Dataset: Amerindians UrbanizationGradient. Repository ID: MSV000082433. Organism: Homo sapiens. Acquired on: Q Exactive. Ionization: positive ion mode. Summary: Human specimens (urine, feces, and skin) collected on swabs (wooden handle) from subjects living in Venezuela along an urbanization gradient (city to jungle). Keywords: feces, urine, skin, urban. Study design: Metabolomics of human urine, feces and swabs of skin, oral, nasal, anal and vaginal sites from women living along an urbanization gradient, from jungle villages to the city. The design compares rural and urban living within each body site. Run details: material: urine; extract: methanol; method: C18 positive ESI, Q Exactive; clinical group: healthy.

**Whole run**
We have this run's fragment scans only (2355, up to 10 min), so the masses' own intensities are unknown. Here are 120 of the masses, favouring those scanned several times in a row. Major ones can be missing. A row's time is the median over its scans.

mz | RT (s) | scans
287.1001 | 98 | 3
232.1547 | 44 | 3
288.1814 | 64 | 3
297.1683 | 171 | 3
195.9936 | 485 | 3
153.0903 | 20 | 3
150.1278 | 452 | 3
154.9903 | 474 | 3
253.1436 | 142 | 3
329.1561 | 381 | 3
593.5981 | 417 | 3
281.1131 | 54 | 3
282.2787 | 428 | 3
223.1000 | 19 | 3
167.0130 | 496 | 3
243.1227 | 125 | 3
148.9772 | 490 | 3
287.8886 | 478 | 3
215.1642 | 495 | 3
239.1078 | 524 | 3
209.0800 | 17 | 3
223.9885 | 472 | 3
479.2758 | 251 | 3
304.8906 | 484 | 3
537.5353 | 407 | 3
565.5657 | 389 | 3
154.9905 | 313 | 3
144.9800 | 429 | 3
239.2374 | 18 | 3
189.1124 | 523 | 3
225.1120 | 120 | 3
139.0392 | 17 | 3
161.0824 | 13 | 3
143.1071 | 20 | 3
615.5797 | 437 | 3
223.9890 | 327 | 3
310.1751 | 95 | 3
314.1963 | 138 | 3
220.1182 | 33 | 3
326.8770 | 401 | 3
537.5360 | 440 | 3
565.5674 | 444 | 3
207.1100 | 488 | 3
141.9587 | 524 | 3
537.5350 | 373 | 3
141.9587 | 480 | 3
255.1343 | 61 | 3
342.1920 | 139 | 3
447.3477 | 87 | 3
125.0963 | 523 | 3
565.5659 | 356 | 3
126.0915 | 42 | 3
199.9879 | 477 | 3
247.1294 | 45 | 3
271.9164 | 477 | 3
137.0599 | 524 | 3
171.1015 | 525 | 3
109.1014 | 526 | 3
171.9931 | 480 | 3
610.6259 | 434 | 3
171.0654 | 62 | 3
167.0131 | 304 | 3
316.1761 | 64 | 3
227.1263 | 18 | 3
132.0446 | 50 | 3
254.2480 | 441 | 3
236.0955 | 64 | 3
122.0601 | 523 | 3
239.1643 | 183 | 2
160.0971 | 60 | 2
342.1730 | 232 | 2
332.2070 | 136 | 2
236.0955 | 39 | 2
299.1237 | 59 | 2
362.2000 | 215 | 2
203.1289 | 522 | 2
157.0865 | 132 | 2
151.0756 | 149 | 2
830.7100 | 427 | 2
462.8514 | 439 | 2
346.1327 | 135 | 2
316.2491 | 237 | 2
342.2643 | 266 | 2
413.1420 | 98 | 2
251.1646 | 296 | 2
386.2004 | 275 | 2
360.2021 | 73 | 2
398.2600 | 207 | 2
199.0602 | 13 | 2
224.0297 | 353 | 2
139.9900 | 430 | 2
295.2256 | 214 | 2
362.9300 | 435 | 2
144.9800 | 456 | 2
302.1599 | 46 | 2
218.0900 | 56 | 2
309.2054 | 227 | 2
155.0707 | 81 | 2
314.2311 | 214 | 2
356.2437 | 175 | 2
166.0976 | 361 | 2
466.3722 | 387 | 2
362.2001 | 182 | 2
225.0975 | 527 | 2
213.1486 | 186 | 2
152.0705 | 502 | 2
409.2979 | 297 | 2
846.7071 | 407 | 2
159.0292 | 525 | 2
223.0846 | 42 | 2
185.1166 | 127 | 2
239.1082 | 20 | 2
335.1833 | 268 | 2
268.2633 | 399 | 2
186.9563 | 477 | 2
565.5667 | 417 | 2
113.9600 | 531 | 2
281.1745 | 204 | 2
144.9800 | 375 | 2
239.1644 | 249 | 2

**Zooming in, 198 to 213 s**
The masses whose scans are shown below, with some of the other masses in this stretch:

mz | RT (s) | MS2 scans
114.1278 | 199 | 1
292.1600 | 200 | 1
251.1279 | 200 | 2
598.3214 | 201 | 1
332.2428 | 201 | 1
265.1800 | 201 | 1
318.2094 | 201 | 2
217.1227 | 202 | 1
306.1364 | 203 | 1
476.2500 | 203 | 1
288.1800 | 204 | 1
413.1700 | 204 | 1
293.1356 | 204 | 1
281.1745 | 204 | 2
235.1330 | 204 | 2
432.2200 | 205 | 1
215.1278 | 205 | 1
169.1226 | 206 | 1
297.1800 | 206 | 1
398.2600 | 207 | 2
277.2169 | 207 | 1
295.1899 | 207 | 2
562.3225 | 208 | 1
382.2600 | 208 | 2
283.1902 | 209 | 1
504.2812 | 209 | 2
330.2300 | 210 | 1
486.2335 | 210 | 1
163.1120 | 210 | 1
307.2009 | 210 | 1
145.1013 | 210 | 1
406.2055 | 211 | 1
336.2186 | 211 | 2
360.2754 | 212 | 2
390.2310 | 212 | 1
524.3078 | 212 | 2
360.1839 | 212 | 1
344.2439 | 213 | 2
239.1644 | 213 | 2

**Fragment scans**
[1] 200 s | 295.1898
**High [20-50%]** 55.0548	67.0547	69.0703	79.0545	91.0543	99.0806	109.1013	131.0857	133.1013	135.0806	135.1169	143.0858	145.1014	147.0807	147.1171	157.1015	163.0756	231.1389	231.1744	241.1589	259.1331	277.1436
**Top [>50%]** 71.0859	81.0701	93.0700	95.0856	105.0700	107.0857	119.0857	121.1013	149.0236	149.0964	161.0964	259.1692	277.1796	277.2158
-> Composition C17H27O4+; not identified further.
Peaks: 55.0548 C4H7+; 67.0547 C5H7+; 69.0703 C5H9+; 71.0859 C5H11+; 79.0545 C6H7+; 81.0701 C6H9+; 91.0543 C7H7+; 93.0700 C7H9+; 95.0856 C7H11+; 99.0806 C6H11O+ loss of C11H16O3; 105.0700 C8H9+ loss of C9H18O4; 107.0857 C8H11+ loss of C9H16O4; 109.1013 C8H13+ loss of C9H14O4; 119.0857 C9H11+ loss of C8H16O4; 121.1013 C9H13+ loss of C8H14O4; 131.0857 C10H11+ loss of C7H16O4; 133.1013 C10H13+ loss of C7H14O4; 135.0806 C9H11O+ loss of C8H16O3; 135.1169 C10H15+ loss of C7H12O4; 143.0858 C11H11+; 145.1014 C11H13+ loss of C6H14O4; 147.0807 C10H11O+ loss of C7H16O3; 147.1171 C11H15+ loss of C6H12O4; 149.0236 C8H5O3+; 149.0964 C10H13O+ loss of C7H14O3; 157.1015 C12H13+; 161.0964 C11H13O+ loss of C6H14O3; 163.0756 C10H11O2+ loss of C7H16O2; 231.1389 C15H19O2+; 231.1744 C16H23O+ loss of CH2O2 + H2O; 241.1589 C17H21O+ loss of 3 H2O; 259.1692 C17H23O2+ loss of 2 H2O; 277.1796 C17H25O3+ loss of H2O

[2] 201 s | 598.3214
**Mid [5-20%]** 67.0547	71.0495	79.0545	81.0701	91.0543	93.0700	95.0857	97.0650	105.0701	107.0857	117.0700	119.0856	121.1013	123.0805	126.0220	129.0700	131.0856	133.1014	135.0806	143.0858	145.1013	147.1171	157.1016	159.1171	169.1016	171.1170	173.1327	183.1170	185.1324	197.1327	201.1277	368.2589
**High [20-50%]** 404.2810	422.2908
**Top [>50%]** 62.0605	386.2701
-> Candidate ion formulas, none certain: C30H48NO11+, score 0.53. Assuming C30H48NO11+: fragments: 422.2908 C24H40NO5+, 404.2810 C24H38NO4+, 386.2701 C24H36NO3+, 368.2589 C24H34NO2+, 201.1277 C14H17O+, 197.1327 C15H17+, 185.1324 C14H17+, 183.1170 C14H15+, 173.1327 C13H17+, 171.1170 C13H15+, 169.1016 C13H13+, 159.1171 C12H15+, 157.1016 C12H13+, 147.1171 C11H15+, 145.1013 C11H13+, 143.0858 C11H11+, 135.0806 C9H11O+, 133.1014 C10H13+, 131.0856 C10H11+, 129.0700 C10H9+, 123.0805 C8H11O+, 121.1013 C9H13+, 119.0856 C9H11+, 117.0700 C9H9+, 107.0857 C8H11+, 105.0701 C8H9+, 97.0650 C6H9O+, 95.0857 C7H11+, 93.0700 C7H9+, 91.0543 C7H7+, 81.0701 C6H9+, 79.0545 C6H7+, 71.0495 C4H7O+, 67.0547 C5H7+. Precursor loses C6H8O6 to 422.2908.

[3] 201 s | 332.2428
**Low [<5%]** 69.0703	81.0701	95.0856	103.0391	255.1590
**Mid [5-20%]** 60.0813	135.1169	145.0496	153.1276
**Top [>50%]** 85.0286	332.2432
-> Fragments are those of a acylcarnitine. Mass fits CAR 10:0;O, C17H33NO5, as [M+H]+.
Peaks: 60.0813 C3H10N+; 69.0703 C5H9+; 81.0701 C6H9+; 85.0286 C4H5O2+; 95.0856 C7H11+; 103.0391 C4H7O3+; 135.1169 C10H15+; 145.0496 C6H9O4+ loss of C11H25NO; 153.1276 C10H17O+ loss of C7H17NO4; 255.1590 C14H23O4+; 332.2432 C17H34NO5+ (precursor)

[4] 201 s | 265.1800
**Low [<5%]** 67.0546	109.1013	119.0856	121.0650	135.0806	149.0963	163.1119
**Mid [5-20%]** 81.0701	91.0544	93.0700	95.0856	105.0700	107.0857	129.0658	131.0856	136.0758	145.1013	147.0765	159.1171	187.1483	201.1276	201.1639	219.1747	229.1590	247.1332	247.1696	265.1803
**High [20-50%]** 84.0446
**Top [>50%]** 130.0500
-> Best ion formula, uncertain: C16H25O3+. Some main peaks are unassigned, so the spectrum may be mixed.

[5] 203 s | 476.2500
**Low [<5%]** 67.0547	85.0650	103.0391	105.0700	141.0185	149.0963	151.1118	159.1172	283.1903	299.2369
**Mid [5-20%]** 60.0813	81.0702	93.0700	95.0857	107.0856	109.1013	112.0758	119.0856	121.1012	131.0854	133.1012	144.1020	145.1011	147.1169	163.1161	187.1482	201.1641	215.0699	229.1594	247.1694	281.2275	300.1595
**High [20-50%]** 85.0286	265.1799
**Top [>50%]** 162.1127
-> Best ion formula, uncertain: C22H38NO10+. A better scan would help confirm this.
Peaks: 60.0813 C3H10N+; 67.0547 C5H7+; 81.0702 C6H9+; 85.0286 C4H5O2+; 85.0650 C5H9O+; 93.0700 C7H9+; 95.0857 C7H11+; 103.0391 C4H7O3+; 105.0700 C8H9+; 107.0856 C8H11+; 109.1013 C8H13+; 112.0758 C6H10NO+; 119.0856 C9H11+; 121.1012 C9H13+; 131.0854 C10H11+; 133.1012 C10H13+; 141.0185 C6H5O4+; 144.1020 C7H14NO2+; 145.1011 C11H13+; 147.1169 C11H15+; 149.0963 C10H13O+; 151.1118 C10H15O+; 159.1172 C12H15+; 162.1127 C7H16NO3+; 187.1482 C14H19+; 201.1641 C15H21+; 215.0699 C13H11O3+; 229.1594 C16H21O+; 247.1694 C16H23O2+; 265.1799 C16H25O3+; 281.2275 C21H29+; 283.1903 C16H27O4+ loss of C6H11NO6; 299.2369 C21H31O+

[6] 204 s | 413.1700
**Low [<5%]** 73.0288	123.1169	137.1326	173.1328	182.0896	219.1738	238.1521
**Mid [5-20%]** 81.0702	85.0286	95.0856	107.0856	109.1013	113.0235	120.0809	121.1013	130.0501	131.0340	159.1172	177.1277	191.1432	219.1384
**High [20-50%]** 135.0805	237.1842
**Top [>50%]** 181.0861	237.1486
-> Candidate ion formulas, none certain: C22H25N2O6+, score 0.28. Small ions: 159.1172 C12H15+, 130.0501 C5H8NO3+, 121.1013 C9H13+, 120.0809 C8H10N+, 113.0235 C5H5O3+, 109.1013 C8H13+, 107.0856 C8H11+, 95.0856 C7H11+, 85.0286 C4H5O2+, 81.0702 C6H9+. Possible markers: 120.0809 (phenylalanine immonium).

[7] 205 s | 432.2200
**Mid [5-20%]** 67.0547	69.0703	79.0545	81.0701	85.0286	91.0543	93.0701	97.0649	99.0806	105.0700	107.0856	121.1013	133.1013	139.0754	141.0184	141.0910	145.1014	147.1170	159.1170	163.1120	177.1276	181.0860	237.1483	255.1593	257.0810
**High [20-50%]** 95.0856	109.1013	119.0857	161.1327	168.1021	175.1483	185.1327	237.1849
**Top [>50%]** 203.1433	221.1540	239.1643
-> Best ion formula, uncertain: C20H34NO9+.
Peaks: 67.0547 C5H7+; 69.0703 C5H9+; 79.0545 C6H7+; 81.0701 C6H9+; 85.0286 C4H5O2+; 91.0543 C7H7+; 93.0701 C7H9+; 95.0856 C7H11+; 97.0649 C6H9O+; 99.0806 C6H11O+; 105.0700 C8H9+; 107.0856 C8H11+; 109.1013 C8H13+; 119.0857 C9H11+; 121.1013 C9H13+; 133.1013 C10H13+; 139.0754 C8H11O2+; 141.0184 C6H5O4+; 141.0910 C8H13O2+; 145.1014 C11H13+; 147.1170 C11H15+; 159.1170 C12H15+; 161.1327 C12H17+; 163.1120 C11H15O+; 168.1021 C9H14NO2+; 175.1483 C13H19+; 177.1276 C12H17O+; 181.0860 C10H13O3+; 185.1327 C14H17+; 203.1433 C14H19O+; 221.1540 C14H21O2+; 237.1483 C14H21O3+ loss of C6H13NO6; 237.1849 C15H25O2+ loss of C5H9NO7; 239.1643 C14H23O3+ loss of C6H11NO6; 255.1593 C14H23O4+ loss of C6H11NO5

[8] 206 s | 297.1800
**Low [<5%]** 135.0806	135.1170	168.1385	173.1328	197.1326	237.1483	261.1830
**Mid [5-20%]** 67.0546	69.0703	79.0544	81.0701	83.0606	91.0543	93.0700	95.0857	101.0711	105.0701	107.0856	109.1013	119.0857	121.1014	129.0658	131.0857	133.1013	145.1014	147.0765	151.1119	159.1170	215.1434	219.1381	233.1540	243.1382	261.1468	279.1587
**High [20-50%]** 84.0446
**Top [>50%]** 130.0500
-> Ion C15H25N2O4+, likely [M+H]+ of C15H24N2O4; structure open. Class: Carboxylic acids and derivatives.
Peaks: 67.0546 C5H7+; 69.0703 C5H9+; 79.0544 C6H7+; 81.0701 C6H9+; 83.0606 C4H7N2+; 84.0446 C4H6NO+; 91.0543 C7H7+; 93.0700 C7H9+; 95.0857 C7H11+; 101.0711 C4H9N2O+ loss of C11H16O3; 105.0701 C8H9+ loss of C7H16N2O4; 107.0856 C8H11+ loss of C7H14N2O4; 109.1013 C8H13+ loss of C7H12N2O4; 119.0857 C9H11+ loss of C6H14N2O4; 121.1014 C9H13+ loss of C6H12N2O4; 129.0658 C5H9N2O2+ loss of C10H16O2; 130.0500 C5H8NO3+ loss of C10H17NO; 131.0857 C10H11+ loss of C5H14N2O4; 133.1013 C10H13+ loss of C5H12N2O4; 135.0806 C9H11O+ loss of C6H14N2O3; 135.1170 C10H15+ loss of C5H10N2O4; 145.1014 C11H13+ loss of C4H12N2O4; 147.0765 C5H11N2O3+ loss of C10H14O; 151.1119 C10H15O+ loss of C5H10N2O3; 159.1170 C12H15+ loss of C3H10N2O4; 168.1385 C10H18NO+ loss of C5H7NO3; 173.1328 C13H17+ loss of C2H8N2O4; 219.1381 C14H19O2+ loss of CH6N2O2; 237.1483 C14H21O3+ loss of CH4N2O

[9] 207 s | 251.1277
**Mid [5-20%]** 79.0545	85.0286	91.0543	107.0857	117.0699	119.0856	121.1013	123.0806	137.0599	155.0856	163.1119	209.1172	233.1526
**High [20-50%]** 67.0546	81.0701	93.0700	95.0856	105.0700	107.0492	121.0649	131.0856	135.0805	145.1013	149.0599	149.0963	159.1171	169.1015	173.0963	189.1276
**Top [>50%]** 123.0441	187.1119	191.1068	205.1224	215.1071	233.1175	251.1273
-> Level 3: related to the [M+H-2H2O]+ ion of Dihydroartemisinin, CC1CCC2C(C)C(O)OC3OC4(C)CCC1C32OO4, with +O -CH2 (+1.9793 Da). That gives C14H19O4+. Treat the relationship as a lead only.
Peaks: 67.0546 C5H7+ loss of C9H12O4; 79.0545 C6H7+ loss of C8H12O4; 81.0701 C6H9+ loss of C8H10O4; 85.0286 C4H5O2+ loss of C10H14O2; 91.0543 C7H7+ loss of C7H12O4; 93.0700 C7H9+ loss of C7H10O4; 95.0856 C7H11+ loss of C7H8O4; 105.0700 C8H9+ loss of C6H10O4; 107.0492 C7H7O+ loss of C7H12O3; 107.0857 C8H11+ loss of C6H8O4; 117.0699 C9H9+ loss of C5H10O4; 119.0856 C9H11+ loss of C5H8O4; 121.0649 C8H9O+ loss of C6H10O3; 121.1013 C9H13+ loss of C5H6O4; 123.0441 C7H7O2+ loss of C7H12O2; 123.0806 C8H11O+ loss of C6H8O3; 131.0856 C10H11+ loss of C4H8O4; 135.0805 C9H11O+ loss of C5H8O3; 137.0599 C8H9O2+ loss of C6H10O2; 145.1013 C11H13+ loss of C3H6O4; 149.0599 C9H9O2+ loss of C5H10O2; 149.0963 C10H13O+ loss of C4H6O3; 163.1119 C11H15O+ loss of C3H4O3; 173.0963 C12H13O+ loss of C2H6O3; 187.1119 C13H15O+ loss of CH2O2 + H2O; 189.1276 C13H17O+ loss of CH2O3; 191.1068 C12H15O2+ loss of C2H4O2; 205.1224 C13H17O2+ loss of CH2O2; 215.1071 C14H15O2+ loss of 2 H2O; 233.1175 C14H17O3+ loss of H2O; 251.1273 C14H19O4+ (precursor)

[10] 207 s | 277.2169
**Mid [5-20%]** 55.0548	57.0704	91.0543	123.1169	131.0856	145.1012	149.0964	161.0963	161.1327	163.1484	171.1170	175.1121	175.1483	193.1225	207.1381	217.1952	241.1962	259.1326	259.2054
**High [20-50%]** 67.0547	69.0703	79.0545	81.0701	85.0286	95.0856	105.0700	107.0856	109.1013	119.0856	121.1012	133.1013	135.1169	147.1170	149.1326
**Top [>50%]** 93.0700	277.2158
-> Composition C18H29O2+; not identified further. Class: Fatty Acyls.
Peaks: 55.0548 C4H7+; 57.0704 C4H9+; 67.0547 C5H7+; 69.0703 C5H9+; 79.0545 C6H7+ loss of C12H22O2; 81.0701 C6H9+ loss of C12H20O2; 85.0286 C4H5O2+ loss of C14H24; 91.0543 C7H7+ loss of C11H22O2; 93.0700 C7H9+ loss of C11H20O2; 95.0856 C7H11+ loss of C11H18O2; 105.0700 C8H9+ loss of C10H20O2; 107.0856 C8H11+ loss of C10H18O2; 109.1013 C8H13+ loss of C10H16O2; 119.0856 C9H11+ loss of C9H18O2; 121.1012 C9H13+ loss of C9H16O2; 123.1169 C9H15+ loss of C9H14O2; 131.0856 C10H11+ loss of C8H18O2; 133.1013 C10H13+ loss of C8H16O2; 135.1169 C10H15+ loss of C8H14O2; 145.1012 C11H13+ loss of C7H16O2; 147.1170 C11H15+ loss of C7H14O2; 149.0964 C10H13O+ loss of C8H16O; 149.1326 C11H17+ loss of C7H12O2; 161.0963 C11H13O+ loss of C7H16O; 161.1327 C12H17+ loss of C6H12O2; 163.1484 C12H19+ loss of C6H10O2; 175.1121 C12H15O+ loss of C6H14O; 175.1483 C13H19+ loss of C5H10O2; 193.1225 C12H17O2+ loss of C6H12; 207.1381 C13H19O2+ loss of C5H10; 217.1952 C16H25+ loss of C2H4O2; 241.1962 C18H25+ loss of 2 H2O; 259.2054 C18H27O+ loss of H2O; 277.2158 C18H29O2+ (precursor)

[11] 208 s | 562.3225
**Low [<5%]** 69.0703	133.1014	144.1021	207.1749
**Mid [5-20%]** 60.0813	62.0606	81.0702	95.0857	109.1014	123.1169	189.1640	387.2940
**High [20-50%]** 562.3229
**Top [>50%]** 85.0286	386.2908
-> Ion C27H48NO11+, likely [M+H]+ of C27H47NO11; structure open.
Peaks: 60.0813 C3H10N+; 62.0606 C2H8NO+; 69.0703 C5H9+; 81.0702 C6H9+; 85.0286 C4H5O2+; 95.0857 C7H11+; 109.1014 C8H13+; 123.1169 C9H15+; 133.1014 C10H13+; 144.1021 C7H14NO2+; 189.1640 C14H21+; 207.1749 C14H23O+; 386.2908 C21H40NO5+ loss of C6H8O6; 562.3229 C27H48NO11+ (precursor)

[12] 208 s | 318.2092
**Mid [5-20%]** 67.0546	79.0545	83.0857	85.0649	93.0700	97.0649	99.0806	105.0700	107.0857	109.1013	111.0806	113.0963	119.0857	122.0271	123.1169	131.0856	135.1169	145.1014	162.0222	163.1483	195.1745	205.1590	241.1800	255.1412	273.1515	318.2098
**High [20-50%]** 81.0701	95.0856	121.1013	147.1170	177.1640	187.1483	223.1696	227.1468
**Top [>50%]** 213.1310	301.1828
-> Best ion formula, uncertain: C16H32NO3S+.
Peaks: 67.0546 C5H7+; 79.0545 C6H7+; 81.0701 C6H9+; 83.0857 C6H11+; 85.0649 C5H9O+; 93.0700 C7H9+; 95.0856 C7H11+; 97.0649 C6H9O+; 99.0806 C6H11O+; 105.0700 C8H9+; 107.0857 C8H11+; 109.1013 C8H13+; 111.0806 C7H11O+; 113.0963 C7H13O+; 119.0857 C9H11+; 121.1013 C9H13+; 122.0271 C3H8NO2S+ loss of C13H24O; 123.1169 C9H15+ loss of C7H17NO3S; 131.0856 C10H11+; 135.1169 C10H15+; 145.1014 C11H13+; 147.1170 C11H15+; 162.0222 C5H8NO3S+ loss of C11H24; 163.1483 C12H19+; 177.1640 C13H21+; 187.1483 C14H19+; 195.1745 C13H23O+ loss of C3H9NO2S; 205.1590 C14H21O+; 213.1310 C12H21OS+ loss of C4H11NO2; 223.1696 C14H23O2+; 227.1468 C13H23OS+ loss of C3H9NO2; 241.1800 C14H25O3+ loss of C2H7NS; 255.1412 C14H23O2S+; 273.1515 C14H25O3S+ loss of C2H7N; 301.1828 C16H29O3S+ loss of NH3; 318.2098 C16H32NO3S+ (precursor)

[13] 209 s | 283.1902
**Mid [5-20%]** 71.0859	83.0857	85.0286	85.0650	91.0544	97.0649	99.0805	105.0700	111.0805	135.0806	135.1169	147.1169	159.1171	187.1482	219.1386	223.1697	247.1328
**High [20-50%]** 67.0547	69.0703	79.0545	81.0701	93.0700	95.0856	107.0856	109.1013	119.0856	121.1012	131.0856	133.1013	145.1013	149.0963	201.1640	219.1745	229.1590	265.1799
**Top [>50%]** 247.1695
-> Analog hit: FA 18:2;O3 | [M+H-H2O]+ | delta -28.0313 | -C2H4. That gives C16H27O4+. The scaffold is a hypothesis.
Peaks: 67.0547 C5H7+; 69.0703 C5H9+; 79.0545 C6H7+; 81.0701 C6H9+; 83.0857 C6H11+; 91.0544 C7H7+ loss of C9H20O4; 93.0700 C7H9+ loss of C9H18O4; 95.0856 C7H11+ loss of C9H16O4; 97.0649 C6H9O+ loss of C10H18O3; 105.0700 C8H9+ loss of C8H18O4; 107.0856 C8H11+ loss of C8H16O4; 109.1013 C8H13+ loss of C8H14O4; 111.0805 C7H11O+ loss of C9H16O3; 119.0856 C9H11+ loss of C7H16O4; 121.1012 C9H13+ loss of C7H14O4; 131.0856 C10H11+; 133.1013 C10H13+ loss of C6H14O4; 135.0806 C9H11O+ loss of C7H16O3; 135.1169 C10H15+ loss of C6H12O4; 145.1013 C11H13+; 147.1169 C11H15+ loss of C5H12O4; 149.0963 C10H13O+ loss of C6H14O3; 201.1640 C15H21+; 229.1590 C16H21O+ loss of 3 H2O; 247.1695 C16H23O2+ loss of 2 H2O; 265.1799 C16H25O3+ loss of H2O

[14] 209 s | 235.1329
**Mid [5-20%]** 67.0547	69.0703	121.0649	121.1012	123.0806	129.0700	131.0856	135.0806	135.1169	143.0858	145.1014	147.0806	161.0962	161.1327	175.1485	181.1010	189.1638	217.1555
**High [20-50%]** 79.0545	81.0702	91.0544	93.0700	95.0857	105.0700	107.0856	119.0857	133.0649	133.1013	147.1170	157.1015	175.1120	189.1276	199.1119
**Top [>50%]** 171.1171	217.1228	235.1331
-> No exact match. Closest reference: Prostaglandin A1, CCCCCC(O)C=CC1C=CC(=O)C1CCCCCCC(=O)O ([M+H-H2O]+ 319.2268), shifted by -84.0939 (-C6H12). Ion formula C14H19O3+. Treat the relationship as a lead only.
Peaks: 67.0547 C5H7+ loss of C9H12O3; 69.0703 C5H9+ loss of C9H10O3; 79.0545 C6H7+ loss of C8H12O3; 81.0702 C6H9+ loss of C8H10O3; 91.0544 C7H7+ loss of C7H12O3; 93.0700 C7H9+ loss of C7H10O3; 95.0857 C7H11+ loss of C7H8O3; 105.0700 C8H9+ loss of C6H10O3; 107.0856 C8H11+ loss of C6H8O3; 119.0857 C9H11+ loss of C5H8O3; 121.0649 C8H9O+ loss of C6H10O2; 123.0806 C8H11O+ loss of C6H8O2; 129.0700 C10H9+ loss of C4H10O3; 131.0856 C10H11+ loss of C4H8O3; 133.0649 C9H9O+ loss of C5H10O2; 133.1013 C10H13+ loss of C4H6O3; 135.0806 C9H11O+ loss of C5H8O2; 143.0858 C11H11+ loss of C3H8O3; 145.1014 C11H13+ loss of C3H6O3; 147.0806 C10H11O+ loss of C4H8O2; 147.1170 C11H15+ loss of C3H4O3; 157.1015 C12H13+ loss of C2H6O3; 161.0962 C11H13O+ loss of C3H6O2; 161.1327 C12H17+ loss of C2H2O3; 171.1171 C13H15+ loss of CH2O2 + H2O; 189.1276 C13H17O+ loss of CH2O2; 199.1119 C14H15O+ loss of 2 H2O; 217.1228 C14H17O2+ loss of H2O; 235.1331 C14H19O3+ (precursor)

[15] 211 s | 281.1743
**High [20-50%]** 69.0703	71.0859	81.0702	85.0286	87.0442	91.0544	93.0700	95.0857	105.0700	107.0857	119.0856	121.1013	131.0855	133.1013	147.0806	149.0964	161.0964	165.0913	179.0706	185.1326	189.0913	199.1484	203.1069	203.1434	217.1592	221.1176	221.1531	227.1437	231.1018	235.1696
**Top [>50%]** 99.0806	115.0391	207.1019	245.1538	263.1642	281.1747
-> Composition C16H25O4+; not identified further.
Ranked candidates for C16H24O4 [M+H]+: CC1CCCC=CC2CC(O)CC2C(O)C=CC(=O)O1: 0.36; none of these: 0.64
Peaks: 69.0703 C5H9+; 71.0859 C5H11+; 81.0702 C6H9+; 85.0286 C4H5O2+ loss of C12H20O2; 87.0442 C4H7O2+ loss of C12H18O2; 91.0544 C7H7+ loss of C9H18O4; 93.0700 C7H9+ loss of C9H16O4; 95.0857 C7H11+ loss of C9H14O4; 99.0806 C6H11O+ loss of C10H14O3; 105.0700 C8H9+ loss of C8H16O4; 107.0857 C8H11+ loss of C8H14O4; 115.0391 C5H7O3+ loss of C11H18O; 119.0856 C9H11+ loss of C7H14O4; 121.1013 C9H13+ loss of C7H12O4; 131.0855 C10H11+ loss of C6H14O4; 133.1013 C10H13+ loss of C6H12O4; 147.0806 C10H11O+ loss of C6H14O3; 149.0964 C10H13O+ loss of C6H12O3; 161.0964 C11H13O+ loss of C5H12O3; 165.0913 C10H13O2+ loss of C6H12O2; 179.0706 C10H11O3+ loss of C6H14O; 185.1326 C14H17+; 199.1484 C15H19+; 203.1069 C13H15O2+; 203.1434 C14H19O+ loss of C2H6O3; 207.1019 C12H15O3+ loss of C4H10O; 217.1592 C15H21O+ loss of CH2O2 + H2O; 221.1176 C13H17O3+ loss of C3H8O; 221.1531 C14H21O2+ loss of C2H4O2; 227.1437 C16H19O+ loss of 3 H2O; 235.1696 C15H23O2+ loss of CH2O2; 245.1538 C16H21O2+ loss of 2 H2O; 263.1642 C16H23O3+ loss of H2O; 281.1747 C16H25O4+ (precursor)

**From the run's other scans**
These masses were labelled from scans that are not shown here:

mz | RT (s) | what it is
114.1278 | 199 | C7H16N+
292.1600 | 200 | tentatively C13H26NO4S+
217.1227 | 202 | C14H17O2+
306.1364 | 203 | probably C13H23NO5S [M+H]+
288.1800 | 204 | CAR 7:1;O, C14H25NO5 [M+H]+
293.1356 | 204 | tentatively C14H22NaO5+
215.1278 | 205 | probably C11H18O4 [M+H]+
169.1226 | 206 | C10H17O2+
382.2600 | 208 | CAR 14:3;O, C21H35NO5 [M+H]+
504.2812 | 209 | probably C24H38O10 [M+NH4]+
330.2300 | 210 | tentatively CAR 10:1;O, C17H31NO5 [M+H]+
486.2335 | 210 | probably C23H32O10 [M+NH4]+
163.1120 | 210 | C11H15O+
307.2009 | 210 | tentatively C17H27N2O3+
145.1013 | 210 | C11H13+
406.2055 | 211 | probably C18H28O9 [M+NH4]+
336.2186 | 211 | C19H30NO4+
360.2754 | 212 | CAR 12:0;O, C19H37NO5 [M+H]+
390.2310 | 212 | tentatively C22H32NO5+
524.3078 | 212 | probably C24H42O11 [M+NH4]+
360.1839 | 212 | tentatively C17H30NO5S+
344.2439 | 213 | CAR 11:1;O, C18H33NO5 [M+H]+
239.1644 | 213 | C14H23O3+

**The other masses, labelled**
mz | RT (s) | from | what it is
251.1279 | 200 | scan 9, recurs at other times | C14H19O4+ (perhaps background, or a peak's tail)
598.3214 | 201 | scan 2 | unassigned
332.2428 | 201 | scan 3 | CAR 10:0;O, C17H33NO5 [M+H]+
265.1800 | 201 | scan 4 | tentatively C16H25O3+ (the spectrum may be mixed)
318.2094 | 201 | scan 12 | tentatively C16H32NO3S+
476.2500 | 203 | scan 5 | tentatively C22H38NO10+
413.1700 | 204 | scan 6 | unassigned
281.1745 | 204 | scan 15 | C16H25O4+
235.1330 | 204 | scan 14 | C14H19O3+
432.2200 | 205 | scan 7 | tentatively C20H34NO9+
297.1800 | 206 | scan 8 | probably C15H24N2O4 [M+H]+
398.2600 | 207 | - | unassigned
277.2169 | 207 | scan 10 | C18H29O2+
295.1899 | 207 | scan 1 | C17H27O4+
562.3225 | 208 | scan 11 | probably C27H47NO11 [M+H]+
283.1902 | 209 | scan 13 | C16H27O4+